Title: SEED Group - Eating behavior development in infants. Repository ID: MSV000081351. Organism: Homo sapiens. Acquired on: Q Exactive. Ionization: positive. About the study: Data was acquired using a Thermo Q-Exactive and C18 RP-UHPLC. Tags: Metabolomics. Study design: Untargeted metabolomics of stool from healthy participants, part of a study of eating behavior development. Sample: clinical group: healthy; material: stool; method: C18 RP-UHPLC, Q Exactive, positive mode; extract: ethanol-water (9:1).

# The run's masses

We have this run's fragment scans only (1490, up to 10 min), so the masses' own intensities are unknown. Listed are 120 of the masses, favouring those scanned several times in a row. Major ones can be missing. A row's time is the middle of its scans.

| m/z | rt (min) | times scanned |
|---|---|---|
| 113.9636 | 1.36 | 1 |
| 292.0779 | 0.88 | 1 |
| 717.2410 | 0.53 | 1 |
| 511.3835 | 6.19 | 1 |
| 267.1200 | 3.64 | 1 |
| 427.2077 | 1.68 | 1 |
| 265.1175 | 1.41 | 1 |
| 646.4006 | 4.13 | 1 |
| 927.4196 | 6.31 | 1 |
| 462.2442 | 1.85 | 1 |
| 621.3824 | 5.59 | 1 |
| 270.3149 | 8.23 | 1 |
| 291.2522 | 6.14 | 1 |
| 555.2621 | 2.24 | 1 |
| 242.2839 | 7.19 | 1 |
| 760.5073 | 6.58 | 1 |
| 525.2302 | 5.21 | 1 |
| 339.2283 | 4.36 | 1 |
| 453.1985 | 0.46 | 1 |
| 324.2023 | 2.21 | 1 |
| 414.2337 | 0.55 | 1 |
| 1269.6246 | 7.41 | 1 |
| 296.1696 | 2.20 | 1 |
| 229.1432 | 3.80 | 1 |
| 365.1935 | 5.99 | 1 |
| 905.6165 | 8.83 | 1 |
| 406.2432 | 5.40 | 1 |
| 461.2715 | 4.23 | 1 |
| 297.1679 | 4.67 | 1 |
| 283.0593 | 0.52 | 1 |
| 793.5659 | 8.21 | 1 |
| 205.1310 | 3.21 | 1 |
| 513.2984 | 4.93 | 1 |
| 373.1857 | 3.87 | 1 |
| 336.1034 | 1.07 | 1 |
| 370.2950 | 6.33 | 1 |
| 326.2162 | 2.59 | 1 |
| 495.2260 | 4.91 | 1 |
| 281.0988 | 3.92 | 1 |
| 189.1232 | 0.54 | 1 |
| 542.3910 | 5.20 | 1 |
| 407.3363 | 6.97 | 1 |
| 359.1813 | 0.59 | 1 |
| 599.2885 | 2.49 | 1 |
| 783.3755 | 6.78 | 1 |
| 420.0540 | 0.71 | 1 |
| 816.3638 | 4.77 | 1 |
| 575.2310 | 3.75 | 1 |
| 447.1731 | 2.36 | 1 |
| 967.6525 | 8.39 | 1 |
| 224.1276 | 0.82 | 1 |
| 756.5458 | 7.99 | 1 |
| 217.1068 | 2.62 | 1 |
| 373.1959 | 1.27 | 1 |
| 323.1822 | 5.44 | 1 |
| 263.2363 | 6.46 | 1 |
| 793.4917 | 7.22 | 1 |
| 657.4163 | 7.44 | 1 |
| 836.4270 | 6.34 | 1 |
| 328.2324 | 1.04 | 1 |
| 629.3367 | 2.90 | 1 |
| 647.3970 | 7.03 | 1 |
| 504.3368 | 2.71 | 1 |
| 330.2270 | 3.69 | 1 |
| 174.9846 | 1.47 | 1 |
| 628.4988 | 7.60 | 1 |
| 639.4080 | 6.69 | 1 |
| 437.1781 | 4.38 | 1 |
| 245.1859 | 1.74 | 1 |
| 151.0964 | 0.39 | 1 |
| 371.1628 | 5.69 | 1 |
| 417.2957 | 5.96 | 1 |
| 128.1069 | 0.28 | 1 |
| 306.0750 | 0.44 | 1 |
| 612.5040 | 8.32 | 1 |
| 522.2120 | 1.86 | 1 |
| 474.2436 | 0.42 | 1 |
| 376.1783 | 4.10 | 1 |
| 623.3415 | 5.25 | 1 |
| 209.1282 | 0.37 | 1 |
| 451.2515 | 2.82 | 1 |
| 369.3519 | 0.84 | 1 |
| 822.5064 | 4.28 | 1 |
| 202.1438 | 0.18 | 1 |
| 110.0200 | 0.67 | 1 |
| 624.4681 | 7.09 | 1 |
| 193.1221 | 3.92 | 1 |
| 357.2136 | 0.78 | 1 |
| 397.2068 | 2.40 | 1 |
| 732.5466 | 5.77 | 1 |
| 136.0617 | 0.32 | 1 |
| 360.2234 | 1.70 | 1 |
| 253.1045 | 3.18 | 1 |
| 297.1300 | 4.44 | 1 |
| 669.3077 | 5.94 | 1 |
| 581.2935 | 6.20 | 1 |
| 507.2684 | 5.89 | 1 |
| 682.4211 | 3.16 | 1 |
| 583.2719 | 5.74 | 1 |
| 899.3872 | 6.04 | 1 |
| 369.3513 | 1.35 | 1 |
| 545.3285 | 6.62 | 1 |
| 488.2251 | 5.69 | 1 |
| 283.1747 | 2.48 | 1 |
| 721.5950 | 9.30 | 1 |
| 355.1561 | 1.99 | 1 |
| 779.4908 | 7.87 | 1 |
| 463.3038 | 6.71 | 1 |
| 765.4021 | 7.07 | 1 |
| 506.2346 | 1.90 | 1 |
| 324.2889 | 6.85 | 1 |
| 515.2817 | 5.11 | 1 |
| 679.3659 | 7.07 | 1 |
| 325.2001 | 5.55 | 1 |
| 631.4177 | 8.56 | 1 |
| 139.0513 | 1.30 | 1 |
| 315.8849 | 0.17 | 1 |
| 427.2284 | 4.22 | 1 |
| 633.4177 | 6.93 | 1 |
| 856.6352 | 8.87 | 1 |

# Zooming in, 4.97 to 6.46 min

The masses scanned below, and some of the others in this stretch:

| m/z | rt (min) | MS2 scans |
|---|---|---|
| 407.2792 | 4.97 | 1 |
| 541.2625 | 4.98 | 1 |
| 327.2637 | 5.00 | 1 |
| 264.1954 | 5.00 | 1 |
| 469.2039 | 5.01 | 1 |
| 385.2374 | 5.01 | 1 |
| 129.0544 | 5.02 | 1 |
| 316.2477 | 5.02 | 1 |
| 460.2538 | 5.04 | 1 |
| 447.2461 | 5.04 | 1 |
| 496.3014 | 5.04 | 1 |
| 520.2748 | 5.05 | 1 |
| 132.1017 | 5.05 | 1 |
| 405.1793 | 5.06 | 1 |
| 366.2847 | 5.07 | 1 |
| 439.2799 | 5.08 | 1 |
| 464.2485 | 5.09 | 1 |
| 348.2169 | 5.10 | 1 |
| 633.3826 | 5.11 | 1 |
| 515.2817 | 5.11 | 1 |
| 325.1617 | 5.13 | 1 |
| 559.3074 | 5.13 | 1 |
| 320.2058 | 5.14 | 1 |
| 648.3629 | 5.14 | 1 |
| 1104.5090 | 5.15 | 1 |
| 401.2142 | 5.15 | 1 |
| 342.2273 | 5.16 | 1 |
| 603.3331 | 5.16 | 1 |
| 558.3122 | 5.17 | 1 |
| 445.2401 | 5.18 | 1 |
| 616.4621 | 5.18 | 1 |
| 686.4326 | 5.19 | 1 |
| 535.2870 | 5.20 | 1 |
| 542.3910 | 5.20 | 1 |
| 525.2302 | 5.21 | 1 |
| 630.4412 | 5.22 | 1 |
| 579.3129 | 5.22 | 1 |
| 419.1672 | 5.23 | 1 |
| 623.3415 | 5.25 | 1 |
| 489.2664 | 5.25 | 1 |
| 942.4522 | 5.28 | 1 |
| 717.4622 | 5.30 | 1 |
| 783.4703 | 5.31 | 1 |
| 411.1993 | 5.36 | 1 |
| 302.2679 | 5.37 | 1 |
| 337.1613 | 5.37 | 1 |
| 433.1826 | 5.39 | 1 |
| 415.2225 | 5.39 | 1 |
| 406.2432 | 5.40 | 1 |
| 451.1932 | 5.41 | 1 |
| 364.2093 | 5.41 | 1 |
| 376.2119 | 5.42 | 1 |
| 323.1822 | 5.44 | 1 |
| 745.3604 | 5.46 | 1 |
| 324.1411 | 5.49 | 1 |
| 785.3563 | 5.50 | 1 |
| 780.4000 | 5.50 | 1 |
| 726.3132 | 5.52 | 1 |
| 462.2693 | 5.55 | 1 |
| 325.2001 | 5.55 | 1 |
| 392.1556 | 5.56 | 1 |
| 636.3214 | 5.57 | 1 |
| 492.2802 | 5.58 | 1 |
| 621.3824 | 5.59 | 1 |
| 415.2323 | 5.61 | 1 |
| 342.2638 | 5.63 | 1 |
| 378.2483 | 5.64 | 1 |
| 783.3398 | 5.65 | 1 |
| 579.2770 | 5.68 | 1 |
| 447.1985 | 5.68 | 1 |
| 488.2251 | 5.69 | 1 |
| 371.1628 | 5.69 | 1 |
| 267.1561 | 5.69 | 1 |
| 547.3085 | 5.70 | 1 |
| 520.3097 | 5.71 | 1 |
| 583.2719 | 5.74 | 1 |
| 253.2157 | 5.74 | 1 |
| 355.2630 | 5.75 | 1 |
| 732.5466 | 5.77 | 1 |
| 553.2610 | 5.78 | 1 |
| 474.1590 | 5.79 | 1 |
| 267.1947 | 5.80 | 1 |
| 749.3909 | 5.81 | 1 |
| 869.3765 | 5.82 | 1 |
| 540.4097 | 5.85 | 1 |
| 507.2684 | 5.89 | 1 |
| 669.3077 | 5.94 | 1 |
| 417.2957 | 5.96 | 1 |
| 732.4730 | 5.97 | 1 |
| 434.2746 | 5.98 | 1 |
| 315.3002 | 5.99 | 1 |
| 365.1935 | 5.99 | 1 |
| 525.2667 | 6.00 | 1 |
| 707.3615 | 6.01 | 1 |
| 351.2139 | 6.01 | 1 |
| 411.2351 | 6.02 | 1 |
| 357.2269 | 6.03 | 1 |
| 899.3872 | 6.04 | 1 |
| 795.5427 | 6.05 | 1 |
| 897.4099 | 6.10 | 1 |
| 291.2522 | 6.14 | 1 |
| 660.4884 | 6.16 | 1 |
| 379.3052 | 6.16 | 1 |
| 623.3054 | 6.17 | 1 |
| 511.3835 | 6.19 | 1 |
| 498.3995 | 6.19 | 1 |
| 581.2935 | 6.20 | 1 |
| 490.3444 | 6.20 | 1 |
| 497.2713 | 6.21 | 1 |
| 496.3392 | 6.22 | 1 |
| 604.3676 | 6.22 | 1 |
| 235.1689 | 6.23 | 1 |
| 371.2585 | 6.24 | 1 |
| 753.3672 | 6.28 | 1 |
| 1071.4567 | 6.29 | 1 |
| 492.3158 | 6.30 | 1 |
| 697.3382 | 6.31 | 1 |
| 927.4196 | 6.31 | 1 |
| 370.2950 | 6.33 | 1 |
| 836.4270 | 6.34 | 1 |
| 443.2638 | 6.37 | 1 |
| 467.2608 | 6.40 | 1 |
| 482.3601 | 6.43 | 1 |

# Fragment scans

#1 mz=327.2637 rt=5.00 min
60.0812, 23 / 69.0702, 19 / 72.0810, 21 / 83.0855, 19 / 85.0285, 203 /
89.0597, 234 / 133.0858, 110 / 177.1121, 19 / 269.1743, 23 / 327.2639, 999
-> Likely formula C18H34N2O3 ([M+H]+, ion C18H35N2O3+). (p = 0.73).
Peak assignments:
  327.2639: C18H35N2O3+ precursor
  85.0285: C4H5O2+
  83.0855: C6H11+
  72.0810: C4H10N+
  69.0702: C5H9+
  60.0812: C3H10N+

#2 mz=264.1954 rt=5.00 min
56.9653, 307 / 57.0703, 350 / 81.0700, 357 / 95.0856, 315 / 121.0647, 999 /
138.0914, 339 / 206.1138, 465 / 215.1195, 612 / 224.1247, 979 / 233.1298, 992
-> Likely N-[2-(4-hydroxyphenyl)ethyl]octanamide, CCCCCCCC(=O)NCCc1ccc(O)cc1 (C16H25NO2, [M+H]+). Some main peaks are unassigned, so the spectrum may be mixed.

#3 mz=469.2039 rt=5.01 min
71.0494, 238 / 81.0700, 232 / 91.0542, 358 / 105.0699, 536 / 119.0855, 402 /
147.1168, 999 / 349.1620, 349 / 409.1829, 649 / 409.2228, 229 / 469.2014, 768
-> Precursor loses C2H4O2 to 409.1829. By mass alone: 147.1168 C11H15+, 119.0855 C9H11+, 105.0699 C8H9+, 91.0542 C7H7+, 81.0700 C6H9+, 71.0494 C4H7O+. Commonly read as 91.0542 (benzyl or tropylium), though other structures fit. Tentative formulas, best first: C21H34NaO10+ 0.25.

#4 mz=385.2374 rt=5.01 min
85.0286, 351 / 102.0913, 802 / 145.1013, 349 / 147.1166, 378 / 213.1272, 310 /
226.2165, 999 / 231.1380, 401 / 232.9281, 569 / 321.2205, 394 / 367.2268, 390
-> Ion formula probably C24H33O4+. (p = 0.76).
Peak assignments:
  367.2268: C24H31O3+ loss of H2O
  321.2205: C23H29O+ loss of CH2O2 + H2O
  231.1380: C15H19O2+
  213.1272: C15H17O+
  147.1166: C11H15+
  145.1013: C11H13+
  85.0286: C4H5O2+
Candidates for C24H32O4 [M+H]+, with the chance of each:
  Scillarenin, CC12CCC(O)C=C1CCC1C2CCC2(C)C(c3ccc(=O)oc3)CCC12O 0.06
  Resibufogenin, CC12CCC(O)CC1CCC1C2CCC2(C)C(c3ccc(=O)oc3)CC3OC312 0.05
  something else 0.89

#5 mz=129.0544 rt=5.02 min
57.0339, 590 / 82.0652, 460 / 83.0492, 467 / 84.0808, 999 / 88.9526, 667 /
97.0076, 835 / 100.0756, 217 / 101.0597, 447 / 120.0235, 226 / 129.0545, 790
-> Precursor loses CO to 101.0597, CH2O2 to 83.0492. By mass alone: 101.0597 C5H9O2+, 83.0492 C5H7O+, 57.0339 C3H5O+.

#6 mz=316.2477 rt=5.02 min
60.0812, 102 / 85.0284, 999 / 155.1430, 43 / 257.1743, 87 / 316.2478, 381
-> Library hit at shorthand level: CAR 10:0 | C17H33NO4 | [M+H]+. The spectrum gives chain length, not branching or attachment site. Belongs to acylcarnitine.
Peak assignments:
  316.2478: C17H34NO4+ precursor
  257.1743: C14H25O4+ loss of C3H9N
  155.1430: C10H19O+
  85.0284: C4H5O2+
  60.0812: C3H10N+

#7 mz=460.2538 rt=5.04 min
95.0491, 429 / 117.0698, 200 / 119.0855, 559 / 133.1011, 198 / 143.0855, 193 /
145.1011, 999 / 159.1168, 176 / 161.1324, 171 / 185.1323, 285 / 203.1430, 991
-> Likely formula C22H34O9 ([M+NH4]+, ion C22H38NO9+). (p = 0.96).
Peak assignments:
  203.1430: C14H19O+
  185.1323: C14H17+
  161.1324: C12H17+
  159.1168: C12H15+
  145.1011: C11H13+
  143.0855: C11H11+
  119.0855: C9H11+
  117.0698: C9H9+
  95.0491: C6H7O+

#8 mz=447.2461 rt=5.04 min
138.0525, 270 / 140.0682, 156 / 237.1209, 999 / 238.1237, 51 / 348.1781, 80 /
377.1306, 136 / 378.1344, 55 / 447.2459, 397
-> Ion formula probably C22H36N2NaO6+. This ion alone may not settle the call. (p = 0.87).
Peak assignments:
  447.2459: C22H36N2NaO6+ precursor
  348.1781: C17H27NNaO5+ loss of C5H9NO
  237.1209: C10H18N2NaO3+
  140.0682: C5H11NNaO2+
  138.0525: C5H9NNaO2+

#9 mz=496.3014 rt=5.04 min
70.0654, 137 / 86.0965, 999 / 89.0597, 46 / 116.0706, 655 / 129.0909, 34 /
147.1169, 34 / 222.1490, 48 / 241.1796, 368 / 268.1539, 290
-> Ion formula probably C25H42N3O7+. (p = 0.51).
Peak assignments:
  268.1539: C14H22NO4+
  241.1796: C14H25O3+
  222.1490: C13H20NO2+
  116.0706: C5H10NO2+
  86.0965: C5H12N+
  70.0654: C4H8N+

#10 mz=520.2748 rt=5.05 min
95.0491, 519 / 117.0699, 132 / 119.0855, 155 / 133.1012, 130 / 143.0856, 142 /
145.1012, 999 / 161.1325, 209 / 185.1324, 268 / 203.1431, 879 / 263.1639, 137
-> Likely formula C24H38O11 ([M+NH4]+, ion C24H42NO11+). (p = 0.93).
Peak assignments:
  263.1639: C16H23O3+
  203.1431: C14H19O+
  185.1324: C14H17+
  161.1325: C12H17+
  145.1012: C11H13+
  143.0856: C11H11+
  119.0855: C9H11+
  117.0699: C9H9+
  95.0491: C6H7O+

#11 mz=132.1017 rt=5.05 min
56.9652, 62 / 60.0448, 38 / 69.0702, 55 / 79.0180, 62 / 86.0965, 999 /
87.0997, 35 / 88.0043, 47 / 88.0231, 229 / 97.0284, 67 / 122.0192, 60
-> [M+H]+ of C6H13NO2; a weak lead is Leucine, CC(C)CC(N)C(=O)O or something close to it. (p = 0.50). Likely class: Carboxylic acids and derivatives.
Peak assignments:
  86.0965: C5H12N+ loss of CH2O2
  69.0702: C5H9+ loss of CH5NO2

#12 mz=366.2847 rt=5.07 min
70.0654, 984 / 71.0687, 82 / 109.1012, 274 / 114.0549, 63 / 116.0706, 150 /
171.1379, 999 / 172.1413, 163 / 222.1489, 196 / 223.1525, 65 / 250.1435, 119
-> Ion formula probably C18H40NO6+. (p = 0.57).
Peak assignments:
  171.1379: C10H19O2+
  116.0706: C5H10NO2+
  114.0549: C5H8NO2+
  109.1012: C8H13+
  70.0654: C4H8N+

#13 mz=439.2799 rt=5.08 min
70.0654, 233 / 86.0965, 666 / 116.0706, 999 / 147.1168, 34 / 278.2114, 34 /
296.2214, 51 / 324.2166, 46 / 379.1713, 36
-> Likely formula C23H38N2O6 ([M+H]+, ion C23H39N2O6+). (p = 0.70).
Peak assignments:
  324.2166: C18H30NO4+
  296.2214: C17H30NO3+
  116.0706: C5H10NO2+
  86.0965: C5H12N+
  70.0654: C4H8N+
Candidates for C23H38N2O6 [M+H]+, with the chance of each:
  CCC(C)C(NC(=O)CC1CCC(=O)C1CCCCCO)C(=O)N1CCCC1C(=O)O (in silico) 0.17
  something else 0.83

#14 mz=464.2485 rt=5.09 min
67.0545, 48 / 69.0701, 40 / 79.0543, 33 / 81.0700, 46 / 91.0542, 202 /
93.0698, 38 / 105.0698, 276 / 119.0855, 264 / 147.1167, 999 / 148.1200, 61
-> Likely formula C21H34O10 ([M+NH4]+, ion C21H38NO10+). (p = 0.95). Likely class: Carboxylic acids and derivatives.
Peak assignments:
  147.1167: C11H15+
  119.0855: C9H11+
  105.0698: C8H9+
  91.0542: C7H7+
  81.0700: C6H9+
  67.0545: C5H7+

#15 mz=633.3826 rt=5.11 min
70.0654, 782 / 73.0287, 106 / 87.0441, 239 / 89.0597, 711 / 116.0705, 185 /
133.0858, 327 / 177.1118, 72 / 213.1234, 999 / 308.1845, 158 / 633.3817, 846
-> By mass alone: 116.0705 C5H10NO2+, 89.0597 C4H9O2+, 87.0441 C4H7O2+, 73.0287 C3H5O2+, 70.0654 C4H8N+. Commonly read as 89.0597 (polyethylene glycol unit), 70.0654 (proline immonium), though other structures fit.

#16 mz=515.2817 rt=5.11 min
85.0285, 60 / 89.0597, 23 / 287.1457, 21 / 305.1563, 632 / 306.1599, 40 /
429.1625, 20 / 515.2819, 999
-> Ion formula probably C24H44NaO10+. This ion alone may not settle the call. (p = 0.56).
Peak assignments:
  515.2819: C24H44NaO10+ precursor
  305.1563: C12H26NaO7+
  85.0285: C4H5O2+

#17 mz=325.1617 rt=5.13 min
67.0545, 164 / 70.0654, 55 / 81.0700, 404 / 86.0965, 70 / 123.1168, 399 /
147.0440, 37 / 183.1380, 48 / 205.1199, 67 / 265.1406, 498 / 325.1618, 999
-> Precursor loses C2H4O2 to 265.1406. By mass alone: 123.1168 C9H15+, 86.0965 C5H12N+, 81.0700 C6H9+, 70.0654 C4H8N+, 67.0545 C5H7+.

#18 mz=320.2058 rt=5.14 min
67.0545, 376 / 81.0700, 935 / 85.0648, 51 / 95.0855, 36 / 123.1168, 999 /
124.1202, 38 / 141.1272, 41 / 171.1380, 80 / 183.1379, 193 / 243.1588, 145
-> Likely formula C15H26O6 ([M+NH4]+, ion C15H30NO6+). (p = 1.00).
Peak assignments:
  243.1588: C13H23O4+ loss of C2H7NO2
  183.1379: C11H19O2+
  171.1380: C10H19O2+
  141.1272: C9H17O+
  123.1168: C9H15+
  85.0648: C5H9O+
  81.0700: C6H9+
  67.0545: C5H7+
Candidates for C15H26O6 [M+NH4]+, with the chance of each:
  2,2-bis(acetyloxymethyl)heptyl acetate, CCCCCC(COC(C)=O)(COC(C)=O)COC(C)=O 0.32
  (6,7-diacetyloxy-5-ethylheptyl) acetate, CCC(CCCCOC(C)=O)C(COC(C)=O)OC(C)=O 0.04
  CCCCCCC(OC(C)=O)C(COC(C)=O)OC(C)=O (in silico) 0.04
  something else 0.60

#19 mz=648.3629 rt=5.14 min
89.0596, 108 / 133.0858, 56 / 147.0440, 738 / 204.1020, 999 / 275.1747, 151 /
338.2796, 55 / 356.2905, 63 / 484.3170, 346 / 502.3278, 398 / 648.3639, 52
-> Likely formula C37H49N3O7 ([M+H]+, ion C37H50N3O7+). (p = 0.79).
Peak assignments:
  648.3639: C37H50N3O7+ precursor
  502.3278: C28H44N3O5+
  484.3170: C28H42N3O4+
  356.2905: C19H38N3O3+
  338.2796: C19H36N3O2+
  275.1747: C16H23N2O2+
  204.1020: C12H14NO2+
  147.0440: C9H7O2+

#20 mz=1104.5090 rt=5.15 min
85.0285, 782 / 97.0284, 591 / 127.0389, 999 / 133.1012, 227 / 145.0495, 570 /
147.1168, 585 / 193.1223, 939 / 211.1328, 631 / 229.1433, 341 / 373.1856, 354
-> By mass alone: 147.1168 C11H15+, 145.0495 C6H9O4+, 127.0389 C6H7O3+, 97.0284 C5H5O2+, 85.0285 C4H5O2+.

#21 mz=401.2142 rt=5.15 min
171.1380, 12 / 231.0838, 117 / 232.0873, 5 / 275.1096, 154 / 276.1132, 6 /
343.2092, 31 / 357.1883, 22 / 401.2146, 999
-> Likely formula C18H34O8 ([M+Na]+, ion C18H34NaO8+). (p = 0.99). Likely class: Carboxylic acids and derivatives.
Peak assignments:
  401.2146: C18H34NaO8+ precursor
  357.1883: C16H30NaO7+ loss of C2H4O
  343.2092: C16H32NaO6+ loss of C2H2O2
  275.1096: C10H20NaO7+
  231.0838: C8H16NaO6+
  171.1380: C10H19O2+
Candidates for C18H34O8 [M+Na]+, with the chance of each:
  CCCCCCCC(=O)OCCOCCOCCOCCOCC(=O)O 0.48
  CCCCC(CC)C(=O)OCCOCCOCCOCCOCC(=O)O 0.25
  something else 0.27

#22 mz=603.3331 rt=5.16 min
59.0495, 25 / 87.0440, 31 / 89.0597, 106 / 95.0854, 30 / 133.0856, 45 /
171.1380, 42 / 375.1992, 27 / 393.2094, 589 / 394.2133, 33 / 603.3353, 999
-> Ion formula probably C28H52NaO12+. (p = 0.54).
Peak assignments:
  603.3353: C28H52NaO12+ precursor
  393.2094: C16H34NaO9+
  375.1992: C16H32NaO8+
  171.1380: C10H19O2+
  95.0854: C7H11+
  89.0597: C4H9O2+
  87.0440: C4H7O2+
  59.0495: C3H7O+

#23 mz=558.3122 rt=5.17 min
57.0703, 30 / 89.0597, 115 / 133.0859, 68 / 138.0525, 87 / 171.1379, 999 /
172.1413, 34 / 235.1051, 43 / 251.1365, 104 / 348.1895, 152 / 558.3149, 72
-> By mass alone: 171.1379 C10H19O2+, 89.0597 C4H9O2+.

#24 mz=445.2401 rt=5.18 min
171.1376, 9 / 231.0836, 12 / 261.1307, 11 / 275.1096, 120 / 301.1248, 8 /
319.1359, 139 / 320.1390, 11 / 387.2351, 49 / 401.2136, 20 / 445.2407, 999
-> Likely formula C20H38O9 ([M+Na]+, ion C20H38NaO9+). (p = 0.99). Likely class: Carboxylic acids and derivatives.
Peak assignments:
  445.2407: C20H38NaO9+ precursor
  401.2136: C18H34NaO8+ loss of C2H4O
  387.2351: C18H36NaO7+ loss of C2H2O2
  319.1359: C12H24NaO8+
  301.1248: C12H22NaO7+
  275.1096: C10H20NaO7+
  261.1307: C10H22NaO6+
  231.0836: C8H16NaO6+
  171.1376: C10H19O2+
Candidates for C20H38O9 [M+Na]+, with the chance of each:
  CCCCCCCC(=O)OCCOCCOCCOCCOCCOCC(=O)O 0.49
  CCCCC(CC)C(=O)OCCOCCOCCOCCOCCOCC(=O)O 0.22
  something else 0.29

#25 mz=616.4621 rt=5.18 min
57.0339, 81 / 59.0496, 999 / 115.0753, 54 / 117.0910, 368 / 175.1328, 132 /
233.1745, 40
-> Likely PPG (10), CC(O)COC(C)COC(C)COC(C)COC(C)COC(C)COC(C)COC(C)COC(C)COC(C)CO (C30H62O11, [M+NH4]+). (p = 0.81). Likely class: Organooxygen compounds.
Peak assignments:
  175.1328: C9H19O3+
  117.0910: C6H13O2+
  115.0753: C6H11O2+
  59.0496: C3H7O+
  57.0339: C3H5O+
Candidates for C30H62O11 [M+NH4]+, with the chance of each:
  PPG (10), CC(O)COC(C)COC(C)COC(C)COC(C)COC(C)COC(C)COC(C)COC(C)COC(C)CO 0.81
  CC(O)COC(C)COC(C)COC(C)COC(C)COCC(C)OCC(C)OCC(C)OCC(C)OCC(C)O 0.06
  something else 0.13

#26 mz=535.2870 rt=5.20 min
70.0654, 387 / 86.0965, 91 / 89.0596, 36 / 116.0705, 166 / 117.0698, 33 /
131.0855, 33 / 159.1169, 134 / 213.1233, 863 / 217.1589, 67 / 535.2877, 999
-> By mass alone: 159.1169 C12H15+, 116.0705 C5H10NO2+, 86.0965 C5H12N+, 70.0654 C4H8N+. Commonly read as 70.0654 (proline immonium), though other structures fit.

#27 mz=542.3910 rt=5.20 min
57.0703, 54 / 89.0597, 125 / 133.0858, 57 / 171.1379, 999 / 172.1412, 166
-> Likely formula C26H52O10 ([M+NH4]+, ion C26H56NO10+). (p = 0.85). Likely class: Fatty Acyls. A better scan would help confirm this.
Peak assignments:
  171.1379: C10H19O2+
  89.0597: C4H9O2+
  57.0703: C4H9+
Candidates for C26H52O10 [M+NH4]+, with the chance of each:
  O=C(CCCCCCCCCCCO)OCCOCCOCCOCCOCCOCCOCCO (in silico) 0.10
  something else 0.90

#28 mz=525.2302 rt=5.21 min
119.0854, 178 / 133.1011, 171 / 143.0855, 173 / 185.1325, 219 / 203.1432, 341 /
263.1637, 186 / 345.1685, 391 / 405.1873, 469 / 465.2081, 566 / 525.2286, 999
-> Likely formula C24H38O11 ([M+Na]+, ion C24H38NaO11+). (p = 0.75).
Peak assignments:
  525.2286: C24H38NaO11+ precursor
  465.2081: C22H34NaO9+ loss of C2H4O2
  405.1873: C20H30NaO7+
  345.1685: C18H26NaO5+
  263.1637: C16H23O3+
  203.1432: C14H19O+
  185.1325: C14H17+
  143.0855: C11H11+
  119.0854: C9H11+

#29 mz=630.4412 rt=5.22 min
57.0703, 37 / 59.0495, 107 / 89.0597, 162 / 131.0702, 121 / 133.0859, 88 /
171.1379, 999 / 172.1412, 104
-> Tentatively CCCCCCCC(=O)OCCOCCOCCOCCOCCOCCOCCOCCOCCOCCOCC (C30H60O12, [M+NH4]+). (p = 0.64).
Peak assignments:
  171.1379: C10H19O2+
  131.0702: C6H11O3+
  89.0597: C4H9O2+
  59.0495: C3H7O+
Candidates for C30H60O12 [M+NH4]+, with the chance of each:
  CCCCCCCC(=O)OCCOCCOCCOCCOCCOCCOCCOCCOCCOCCOCC 0.64
  something else 0.36

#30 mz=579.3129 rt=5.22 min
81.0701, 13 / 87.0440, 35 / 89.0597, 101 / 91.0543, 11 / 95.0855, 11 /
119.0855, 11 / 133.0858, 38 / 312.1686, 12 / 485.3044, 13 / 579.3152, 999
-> By mass alone: 119.0855 C9H11+, 95.0855 C7H11+, 91.0543 C7H7+, 89.0597 C4H9O2+, 87.0440 C4H7O2+, 81.0701 C6H9+. Commonly read as 89.0597 (polyethylene glycol unit), though other structures fit. Tentative formulas, best first: C26H47N2O12+ 0.18.

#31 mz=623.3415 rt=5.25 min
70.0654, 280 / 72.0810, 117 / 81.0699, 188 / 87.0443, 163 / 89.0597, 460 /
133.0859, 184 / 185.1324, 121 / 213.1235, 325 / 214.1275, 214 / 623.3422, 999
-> By mass alone: 89.0597 C4H9O2+, 87.0443 C4H7O2+, 81.0699 C6H9+, 72.0810 C4H10N+, 70.0654 C4H8N+. Commonly read as 89.0597 (polyethylene glycol unit), 70.0654 (proline immonium), though other structures fit.

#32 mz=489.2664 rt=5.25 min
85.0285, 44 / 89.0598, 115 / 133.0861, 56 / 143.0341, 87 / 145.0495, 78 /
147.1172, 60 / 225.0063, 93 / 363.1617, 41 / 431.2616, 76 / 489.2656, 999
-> Likely formula C22H42O10 ([M+Na]+, ion C22H42NaO10+). (p = 0.74).
Peak assignments:
  489.2656: C22H42NaO10+ precursor
  431.2616: C20H40NaO8+ loss of C2H2O2
  363.1617: C14H28NaO9+
  147.1172: C11H15+
  145.0495: C6H9O4+
  143.0341: C6H7O4+
  89.0598: C4H9O2+
  85.0285: C4H5O2+
Candidates for C22H42O10 [M+Na]+, with the chance of each:
  CCCCCCCC(=O)OCCOCCOCCOCCOCCOCCOCC(=O)O 0.10
  CCCCC(CC)C(=O)OCCOCCOCCOCCOCCOCCOCC(=O)O 0.10
  something else 0.80

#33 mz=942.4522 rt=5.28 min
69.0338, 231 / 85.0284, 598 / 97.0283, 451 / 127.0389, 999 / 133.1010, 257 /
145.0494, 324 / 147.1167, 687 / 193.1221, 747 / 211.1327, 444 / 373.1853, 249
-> By mass alone: 147.1167 C11H15+, 127.0389 C6H7O3+, 97.0283 C5H5O2+, 85.0284 C4H5O2+, 69.0338 C4H5O+.

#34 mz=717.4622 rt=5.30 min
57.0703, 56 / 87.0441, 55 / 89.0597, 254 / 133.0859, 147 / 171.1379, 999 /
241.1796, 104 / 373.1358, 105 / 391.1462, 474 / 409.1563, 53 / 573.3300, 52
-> Likely formula C34H68O15 ([M+H]+, ion C34H69O15+). (p = 0.83). Likely class: Fatty Acyls.
Peak assignments:
  409.1563: C13H29O14+
  241.1796: C14H25O3+
  171.1379: C10H19O2+
  89.0597: C4H9O2+
  87.0441: C4H7O2+
  57.0703: C4H9+
Candidates for C34H68O15 [M+H]+, with the chance of each:
  CCCCCCCC(=O)OCCOCCOCCOCCOCCOCCOCCOCCOCCOCCOCCOCCOCCO 0.41
  CCCCC(CC)C(=O)OCCOCCOCCOCCOCCOCCOCCOCCOCCOCCOCCOCCOCCO 0.24
  something else 0.35

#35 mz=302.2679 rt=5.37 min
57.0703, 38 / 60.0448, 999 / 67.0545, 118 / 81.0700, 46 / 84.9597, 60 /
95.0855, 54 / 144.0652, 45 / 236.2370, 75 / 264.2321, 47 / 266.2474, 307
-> Likely formula C17H35NO3 ([M+H]+, ion C17H36NO3+). (p = 0.95).
Peak assignments:
  266.2474: C17H32NO+ loss of 2 H2O
  236.2370: C16H30N+
  95.0855: C7H11+
  81.0700: C6H9+
  67.0545: C5H7+
  60.0448: C2H6NO+
Candidates for C17H35NO3 [M+H]+, with the chance of each:
  2-dodecyl-5-(hydroxymethyl)pyrrolidine-3,4-diol, CCCCCCCCCCCCC1NC(CO)C(O)C1O 0.08
  CCC(O)CCCCCCCCC1CCC(O)C(CO)N1 (in silico) 0.07
  2-(hydroxymethyl)-6-undecylpiperidine-3,4-diol, CCCCCCCCCCCC1CC(O)C(O)C(CO)N1 0.04
  something else 0.81

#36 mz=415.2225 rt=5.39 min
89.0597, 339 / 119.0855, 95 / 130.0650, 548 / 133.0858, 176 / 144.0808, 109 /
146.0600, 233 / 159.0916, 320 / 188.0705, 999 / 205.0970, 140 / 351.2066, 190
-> Likely formula C23H30N2O5 ([M+H]+, ion C23H31N2O5+). (p = 0.93).
Peak assignments:
  351.2066: C22H27N2O2+ loss of CH2O2 + H2O
  205.0970: C11H13N2O2+
  188.0705: C11H10NO2+
  159.0916: C10H11N2+
  146.0600: C9H8NO+
  144.0808: C10H10N+
  130.0650: C9H8N+
  119.0855: C9H11+

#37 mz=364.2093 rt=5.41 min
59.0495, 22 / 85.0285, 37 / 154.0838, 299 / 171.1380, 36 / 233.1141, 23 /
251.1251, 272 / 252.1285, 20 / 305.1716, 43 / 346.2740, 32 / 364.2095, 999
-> Likely formula C18H31NO5 ([M+Na]+, ion C18H31NNaO5+). (p = 0.99). Likely class: Carboxylic acids and derivatives.
Peak assignments:
  364.2095: C18H31NNaO5+ precursor
  305.1716: C16H26NaO4+ loss of C2H5NO
  251.1251: C12H20NaO4+
  233.1141: C12H18NaO3+
  171.1380: C10H19O2+
  154.0838: C6H13NNaO2+
  85.0285: C4H5O2+
  59.0495: C3H7O+

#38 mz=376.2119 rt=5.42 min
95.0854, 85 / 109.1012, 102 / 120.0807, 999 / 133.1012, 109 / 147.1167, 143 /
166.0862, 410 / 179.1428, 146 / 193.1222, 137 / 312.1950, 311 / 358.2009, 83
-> Likely formula C21H29NO5 ([M+H]+, ion C21H30NO5+). (p = 0.91). Likely class: Carboxylic acids and derivatives.
Peak assignments:
  358.2009: C21H28NO4+ loss of H2O
  312.1950: C20H26NO2+ loss of CH2O2 + H2O
  193.1222: C12H17O2+
  179.1428: C12H19O+
  166.0862: C9H12NO2+
  147.1167: C11H15+
  120.0807: C8H10N+
  109.1012: C8H13+
  95.0854: C7H11+

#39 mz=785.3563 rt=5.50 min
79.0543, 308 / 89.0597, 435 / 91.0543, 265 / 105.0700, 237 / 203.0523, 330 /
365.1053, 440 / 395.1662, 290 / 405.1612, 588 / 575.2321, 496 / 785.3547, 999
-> Likely formula C36H58O17 ([M+Na]+, ion C36H58NaO17+). This ion alone may not settle the call. (p = 0.90).
Peak assignments:
  785.3547: C36H58NaO17+ precursor
  395.1662: C18H28NaO8+
  365.1053: C12H22NaO11+
  203.0523: C6H12NaO6+
  105.0700: C8H9+
  91.0543: C7H7+
  89.0597: C4H9O2+
  79.0543: C6H7+

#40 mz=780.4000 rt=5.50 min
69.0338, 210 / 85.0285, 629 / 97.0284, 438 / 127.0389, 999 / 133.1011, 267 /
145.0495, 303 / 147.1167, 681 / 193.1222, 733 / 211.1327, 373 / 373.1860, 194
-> Comes out with scan 39, and together they fit one molecule, C36H58O17, as [M+Na]+ there and [M+NH4]+ here. So this ion is probably C36H62NO17+.
Peak assignments:
  373.1860: C18H29O8+
  211.1327: C12H19O3+
  193.1222: C12H17O2+
  147.1167: C11H15+
  145.0495: C6H9O4+
  127.0389: C6H7O3+
  97.0284: C5H5O2+
  85.0285: C4H5O2+
  69.0338: C4H5O+

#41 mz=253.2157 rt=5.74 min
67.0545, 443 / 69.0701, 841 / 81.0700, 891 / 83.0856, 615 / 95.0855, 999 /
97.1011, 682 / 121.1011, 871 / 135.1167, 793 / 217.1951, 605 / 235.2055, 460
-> The ion is C16H29O2+. (p = 1.00). Likely class: Fatty Acyls.
Peak assignments:
  235.2055: C16H27O+ loss of H2O
  217.1951: C16H25+ loss of 2 H2O
  135.1167: C10H15+
  121.1011: C9H13+
  97.1011: C7H13+
  95.0855: C7H11+
  83.0856: C6H11+
  81.0700: C6H9+
  69.0701: C5H9+
  67.0545: C5H7+

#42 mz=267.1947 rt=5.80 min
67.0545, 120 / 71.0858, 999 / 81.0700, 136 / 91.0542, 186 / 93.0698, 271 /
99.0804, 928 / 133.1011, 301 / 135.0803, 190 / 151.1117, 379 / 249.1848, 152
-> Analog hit: FA 18:2;O | [M+H]+ | delta -30.0470 | -C2H6. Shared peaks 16, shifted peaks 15. Likely C16H26O3, observed as [M+H]+. The formula is firmer than the structure.
Peak assignments:
  249.1848: C16H25O2+ loss of H2O
  151.1117: C10H15O+
  135.0803: C9H11O+
  99.0804: C6H11O+
  93.0698: C7H9+
  91.0542: C7H7+
  81.0700: C6H9+
  71.0858: C5H11+
  67.0545: C5H7+

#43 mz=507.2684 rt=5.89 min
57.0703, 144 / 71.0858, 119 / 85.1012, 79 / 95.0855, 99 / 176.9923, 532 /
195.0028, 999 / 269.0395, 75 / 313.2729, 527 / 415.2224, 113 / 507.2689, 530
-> Lipid LPG 16:0 (C22H45O9P, [M+Na]+); chains and positions are not fixed. (p = 0.91).
Peak assignments:
  507.2689: C22H45NaO9P+ precursor
  415.2224: C19H37NaO6P+ loss of C3H8O3
  313.2729: C19H37O3+
  195.0028: C3H9NaO6P+
  176.9923: C3H7NaO5P+
  95.0855: C7H11+
  85.1012: C6H13+
  71.0858: C5H11+
  57.0703: C4H9+

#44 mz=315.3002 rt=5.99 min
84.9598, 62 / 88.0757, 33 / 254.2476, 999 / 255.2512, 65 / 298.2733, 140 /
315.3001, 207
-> Likely formula C18H38N2O2 ([M+H]+, ion C18H39N2O2+). (p = 0.98).
Peak assignments:
  315.3001: C18H39N2O2+ precursor
  298.2733: C18H36NO2+ loss of NH3
  254.2476: C16H32NO+ loss of C2H7NO
Candidates for C18H38N2O2 [M+H]+, with the chance of each:
  N-[2-(2-hydroxyethylamino)ethyl]tetradecanamide, CCCCCCCCCCCCCC(=O)NCCNCCO 0.18
  something else 0.82

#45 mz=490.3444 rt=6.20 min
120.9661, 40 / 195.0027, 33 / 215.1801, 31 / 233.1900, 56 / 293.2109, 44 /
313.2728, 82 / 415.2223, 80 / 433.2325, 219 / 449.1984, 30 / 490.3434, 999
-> Unassigned.

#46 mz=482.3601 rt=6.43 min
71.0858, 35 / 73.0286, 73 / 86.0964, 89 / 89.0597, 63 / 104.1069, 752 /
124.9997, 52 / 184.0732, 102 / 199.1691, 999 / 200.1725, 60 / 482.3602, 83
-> Tentatively the lipid LPC O-16:0 (C24H52NO6P, [M+H]+). A better scan would help confirm this. (p = 0.64).
Peak assignments:
  482.3602: C24H53NO6P+ precursor
  199.1691: C12H23O2+
  184.0732: C5H15NO4P+
  124.9997: C2H6O4P+
  104.1069: C5H14NO+
  86.0964: C5H12N+
  73.0286: C3H5O2+

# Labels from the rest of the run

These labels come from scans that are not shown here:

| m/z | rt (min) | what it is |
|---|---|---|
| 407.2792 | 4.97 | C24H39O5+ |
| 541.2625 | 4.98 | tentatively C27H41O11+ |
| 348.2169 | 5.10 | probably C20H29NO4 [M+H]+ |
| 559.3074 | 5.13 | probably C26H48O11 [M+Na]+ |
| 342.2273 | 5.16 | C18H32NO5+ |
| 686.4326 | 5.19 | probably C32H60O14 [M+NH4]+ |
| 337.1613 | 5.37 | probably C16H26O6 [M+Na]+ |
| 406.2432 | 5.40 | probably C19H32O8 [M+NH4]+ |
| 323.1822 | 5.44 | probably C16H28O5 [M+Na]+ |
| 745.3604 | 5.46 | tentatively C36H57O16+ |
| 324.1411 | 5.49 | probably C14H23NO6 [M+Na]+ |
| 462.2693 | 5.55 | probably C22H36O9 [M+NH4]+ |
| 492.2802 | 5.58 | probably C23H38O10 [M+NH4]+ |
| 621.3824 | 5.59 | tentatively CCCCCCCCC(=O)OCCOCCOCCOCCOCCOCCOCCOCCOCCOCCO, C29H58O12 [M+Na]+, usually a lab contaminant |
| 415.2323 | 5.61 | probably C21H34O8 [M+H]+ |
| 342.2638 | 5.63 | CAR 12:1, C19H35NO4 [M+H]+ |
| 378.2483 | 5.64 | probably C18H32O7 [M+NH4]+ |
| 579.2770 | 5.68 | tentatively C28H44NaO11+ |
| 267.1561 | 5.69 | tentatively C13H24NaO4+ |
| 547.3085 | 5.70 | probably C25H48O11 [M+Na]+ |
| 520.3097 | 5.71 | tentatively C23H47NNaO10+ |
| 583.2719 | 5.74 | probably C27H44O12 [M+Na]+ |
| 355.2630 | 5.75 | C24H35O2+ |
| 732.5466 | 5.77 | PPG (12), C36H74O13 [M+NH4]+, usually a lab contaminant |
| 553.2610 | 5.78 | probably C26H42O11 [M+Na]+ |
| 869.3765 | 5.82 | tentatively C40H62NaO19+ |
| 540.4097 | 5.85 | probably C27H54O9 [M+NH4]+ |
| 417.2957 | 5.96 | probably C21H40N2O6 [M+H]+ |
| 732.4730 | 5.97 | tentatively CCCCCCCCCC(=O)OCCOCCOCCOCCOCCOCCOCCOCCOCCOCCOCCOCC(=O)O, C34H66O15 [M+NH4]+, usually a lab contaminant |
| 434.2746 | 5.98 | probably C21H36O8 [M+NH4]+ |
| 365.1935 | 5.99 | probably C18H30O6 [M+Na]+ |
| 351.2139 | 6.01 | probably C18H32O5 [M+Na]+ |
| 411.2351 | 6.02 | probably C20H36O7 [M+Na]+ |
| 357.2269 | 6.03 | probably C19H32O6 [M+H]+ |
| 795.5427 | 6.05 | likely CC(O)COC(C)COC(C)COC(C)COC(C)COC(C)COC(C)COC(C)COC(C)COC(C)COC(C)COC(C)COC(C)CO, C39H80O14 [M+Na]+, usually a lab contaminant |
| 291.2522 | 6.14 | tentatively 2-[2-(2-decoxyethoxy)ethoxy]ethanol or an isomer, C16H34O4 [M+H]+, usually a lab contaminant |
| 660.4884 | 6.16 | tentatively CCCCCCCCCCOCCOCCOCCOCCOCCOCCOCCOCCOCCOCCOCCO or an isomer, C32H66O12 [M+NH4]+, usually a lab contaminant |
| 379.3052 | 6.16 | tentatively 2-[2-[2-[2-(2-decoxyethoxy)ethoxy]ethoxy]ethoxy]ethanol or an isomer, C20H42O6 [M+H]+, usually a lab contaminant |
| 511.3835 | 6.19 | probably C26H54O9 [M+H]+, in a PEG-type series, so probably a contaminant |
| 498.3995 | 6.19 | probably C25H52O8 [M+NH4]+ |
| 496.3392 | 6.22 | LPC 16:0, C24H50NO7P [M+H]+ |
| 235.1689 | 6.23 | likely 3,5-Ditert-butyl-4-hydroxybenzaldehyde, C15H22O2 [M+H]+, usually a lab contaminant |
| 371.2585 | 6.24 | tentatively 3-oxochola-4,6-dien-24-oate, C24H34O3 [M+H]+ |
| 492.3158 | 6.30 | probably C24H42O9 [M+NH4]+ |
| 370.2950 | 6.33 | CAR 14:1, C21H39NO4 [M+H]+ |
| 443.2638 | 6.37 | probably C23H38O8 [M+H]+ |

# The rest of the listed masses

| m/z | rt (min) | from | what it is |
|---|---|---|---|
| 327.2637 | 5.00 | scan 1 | probably C18H34N2O3 [M+H]+ |
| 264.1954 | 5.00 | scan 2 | likely N-[2-(4-hydroxyphenyl)ethyl]octanamide, C16H25NO2 [M+H]+ (the spectrum may be mixed) |
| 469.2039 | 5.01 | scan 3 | no label |
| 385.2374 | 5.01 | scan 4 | tentatively C24H33O4+ |
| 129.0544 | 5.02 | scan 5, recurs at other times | no label (perhaps background, or a peak's tail) |
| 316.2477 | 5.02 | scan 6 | putatively CAR 10:0, C17H33NO4 [M+H]+ |
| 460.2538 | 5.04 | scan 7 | probably C22H34O9 [M+NH4]+ |
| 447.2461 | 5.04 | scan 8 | tentatively C22H36N2NaO6+ |
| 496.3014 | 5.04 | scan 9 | tentatively C25H42N3O7+ |
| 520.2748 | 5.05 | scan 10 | probably C24H38O11 [M+NH4]+ |
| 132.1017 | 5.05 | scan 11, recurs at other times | tentatively Leucine or an isomer, C6H13NO2 [M+H]+ (perhaps background, or a peak's tail) |
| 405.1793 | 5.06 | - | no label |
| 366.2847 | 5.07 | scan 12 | tentatively C18H40NO6+ |
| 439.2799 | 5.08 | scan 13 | probably C23H38N2O6 [M+H]+ |
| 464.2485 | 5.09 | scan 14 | probably C21H34O10 [M+NH4]+ |
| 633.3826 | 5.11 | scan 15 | no label |
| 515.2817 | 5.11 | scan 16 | tentatively C24H44NaO10+ |
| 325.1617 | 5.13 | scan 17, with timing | probably [M+Na]+ of the molecule that gives 320.2058 (C15H26O6) |
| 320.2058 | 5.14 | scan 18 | probably C15H26O6 [M+NH4]+ |
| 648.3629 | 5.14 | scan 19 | probably C37H49N3O7 [M+H]+ |
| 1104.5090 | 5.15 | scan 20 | no label |
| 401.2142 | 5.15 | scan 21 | probably C18H34O8 [M+Na]+ |
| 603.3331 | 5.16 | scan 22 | tentatively C28H52NaO12+ |
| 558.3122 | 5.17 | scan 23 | no label |
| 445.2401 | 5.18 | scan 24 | probably C20H38O9 [M+Na]+ |
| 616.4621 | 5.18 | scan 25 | likely PPG (10), C30H62O11 [M+NH4]+, usually a lab contaminant |
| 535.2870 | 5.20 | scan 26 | no label |
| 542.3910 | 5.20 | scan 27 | probably C26H52O10 [M+NH4]+ |
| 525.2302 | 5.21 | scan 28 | probably C24H38O11 [M+Na]+ |
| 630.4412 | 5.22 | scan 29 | tentatively CCCCCCCC(=O)OCCOCCOCCOCCOCCOCCOCCOCCOCCOCCOCC, C30H60O12 [M+NH4]+, usually a lab contaminant |
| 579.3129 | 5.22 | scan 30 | no label |
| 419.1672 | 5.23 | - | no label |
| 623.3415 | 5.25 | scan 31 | no label |
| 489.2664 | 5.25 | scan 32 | probably C22H42O10 [M+Na]+ |
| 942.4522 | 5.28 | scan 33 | no label |
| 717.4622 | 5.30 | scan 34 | probably C34H68O15 [M+H]+ |
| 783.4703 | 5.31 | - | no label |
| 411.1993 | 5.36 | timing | probably [M+Na]+ of the molecule that gives 406.2432 (C19H32O8) |
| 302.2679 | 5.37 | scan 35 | probably C17H35NO3 [M+H]+ |
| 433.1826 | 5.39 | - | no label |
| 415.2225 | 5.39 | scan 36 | probably C23H30N2O5 [M+H]+ |
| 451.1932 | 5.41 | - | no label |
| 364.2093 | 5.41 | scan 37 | probably C18H31NO5 [M+Na]+ |
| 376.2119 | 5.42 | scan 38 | probably C21H29NO5 [M+H]+ |
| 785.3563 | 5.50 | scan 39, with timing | probably [M+Na]+ of the molecule that gives 780.4000 (C36H58O17) |
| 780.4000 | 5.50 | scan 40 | probably C36H58O17 [M+NH4]+ |
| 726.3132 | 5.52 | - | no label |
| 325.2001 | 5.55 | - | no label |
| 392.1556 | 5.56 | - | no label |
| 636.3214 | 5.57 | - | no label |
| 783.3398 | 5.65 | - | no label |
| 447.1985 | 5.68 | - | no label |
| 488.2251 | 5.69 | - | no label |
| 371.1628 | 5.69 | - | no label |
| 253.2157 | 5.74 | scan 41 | C16H29O2+ |
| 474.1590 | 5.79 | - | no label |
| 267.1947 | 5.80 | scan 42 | probably C16H26O3 [M+H]+ |
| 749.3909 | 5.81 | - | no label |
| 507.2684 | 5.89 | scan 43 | LPG 16:0, C22H45O9P [M+Na]+ |
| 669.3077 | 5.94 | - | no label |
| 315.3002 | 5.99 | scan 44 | probably C18H38N2O2 [M+H]+ |
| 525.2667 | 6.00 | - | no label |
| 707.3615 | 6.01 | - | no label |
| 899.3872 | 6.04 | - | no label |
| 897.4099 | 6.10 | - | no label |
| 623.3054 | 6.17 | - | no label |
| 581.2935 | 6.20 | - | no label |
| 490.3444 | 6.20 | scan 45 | no label |
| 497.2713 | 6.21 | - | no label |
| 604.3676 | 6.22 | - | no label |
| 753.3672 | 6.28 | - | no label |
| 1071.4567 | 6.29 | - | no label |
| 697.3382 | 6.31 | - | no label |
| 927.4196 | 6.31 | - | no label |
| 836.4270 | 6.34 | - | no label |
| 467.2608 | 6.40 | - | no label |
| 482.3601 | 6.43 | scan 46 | tentatively LPC O-16:0, C24H52NO6P [M+H]+ |

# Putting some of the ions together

- At 5.14 min, 2 masses probably come from one molecule, C15H26O6: 320.2058 [M+NH4]+ and 325.1617 [M+Na]+.
- At 5.40 min, 2 masses probably come from one molecule, C19H32O8: 406.2432 [M+NH4]+ and 411.1993 [M+Na]+.
- At 5.50 min, 2 masses probably come from one molecule, C36H58O17: 780.4000 [M+NH4]+ and 785.3563 [M+Na]+.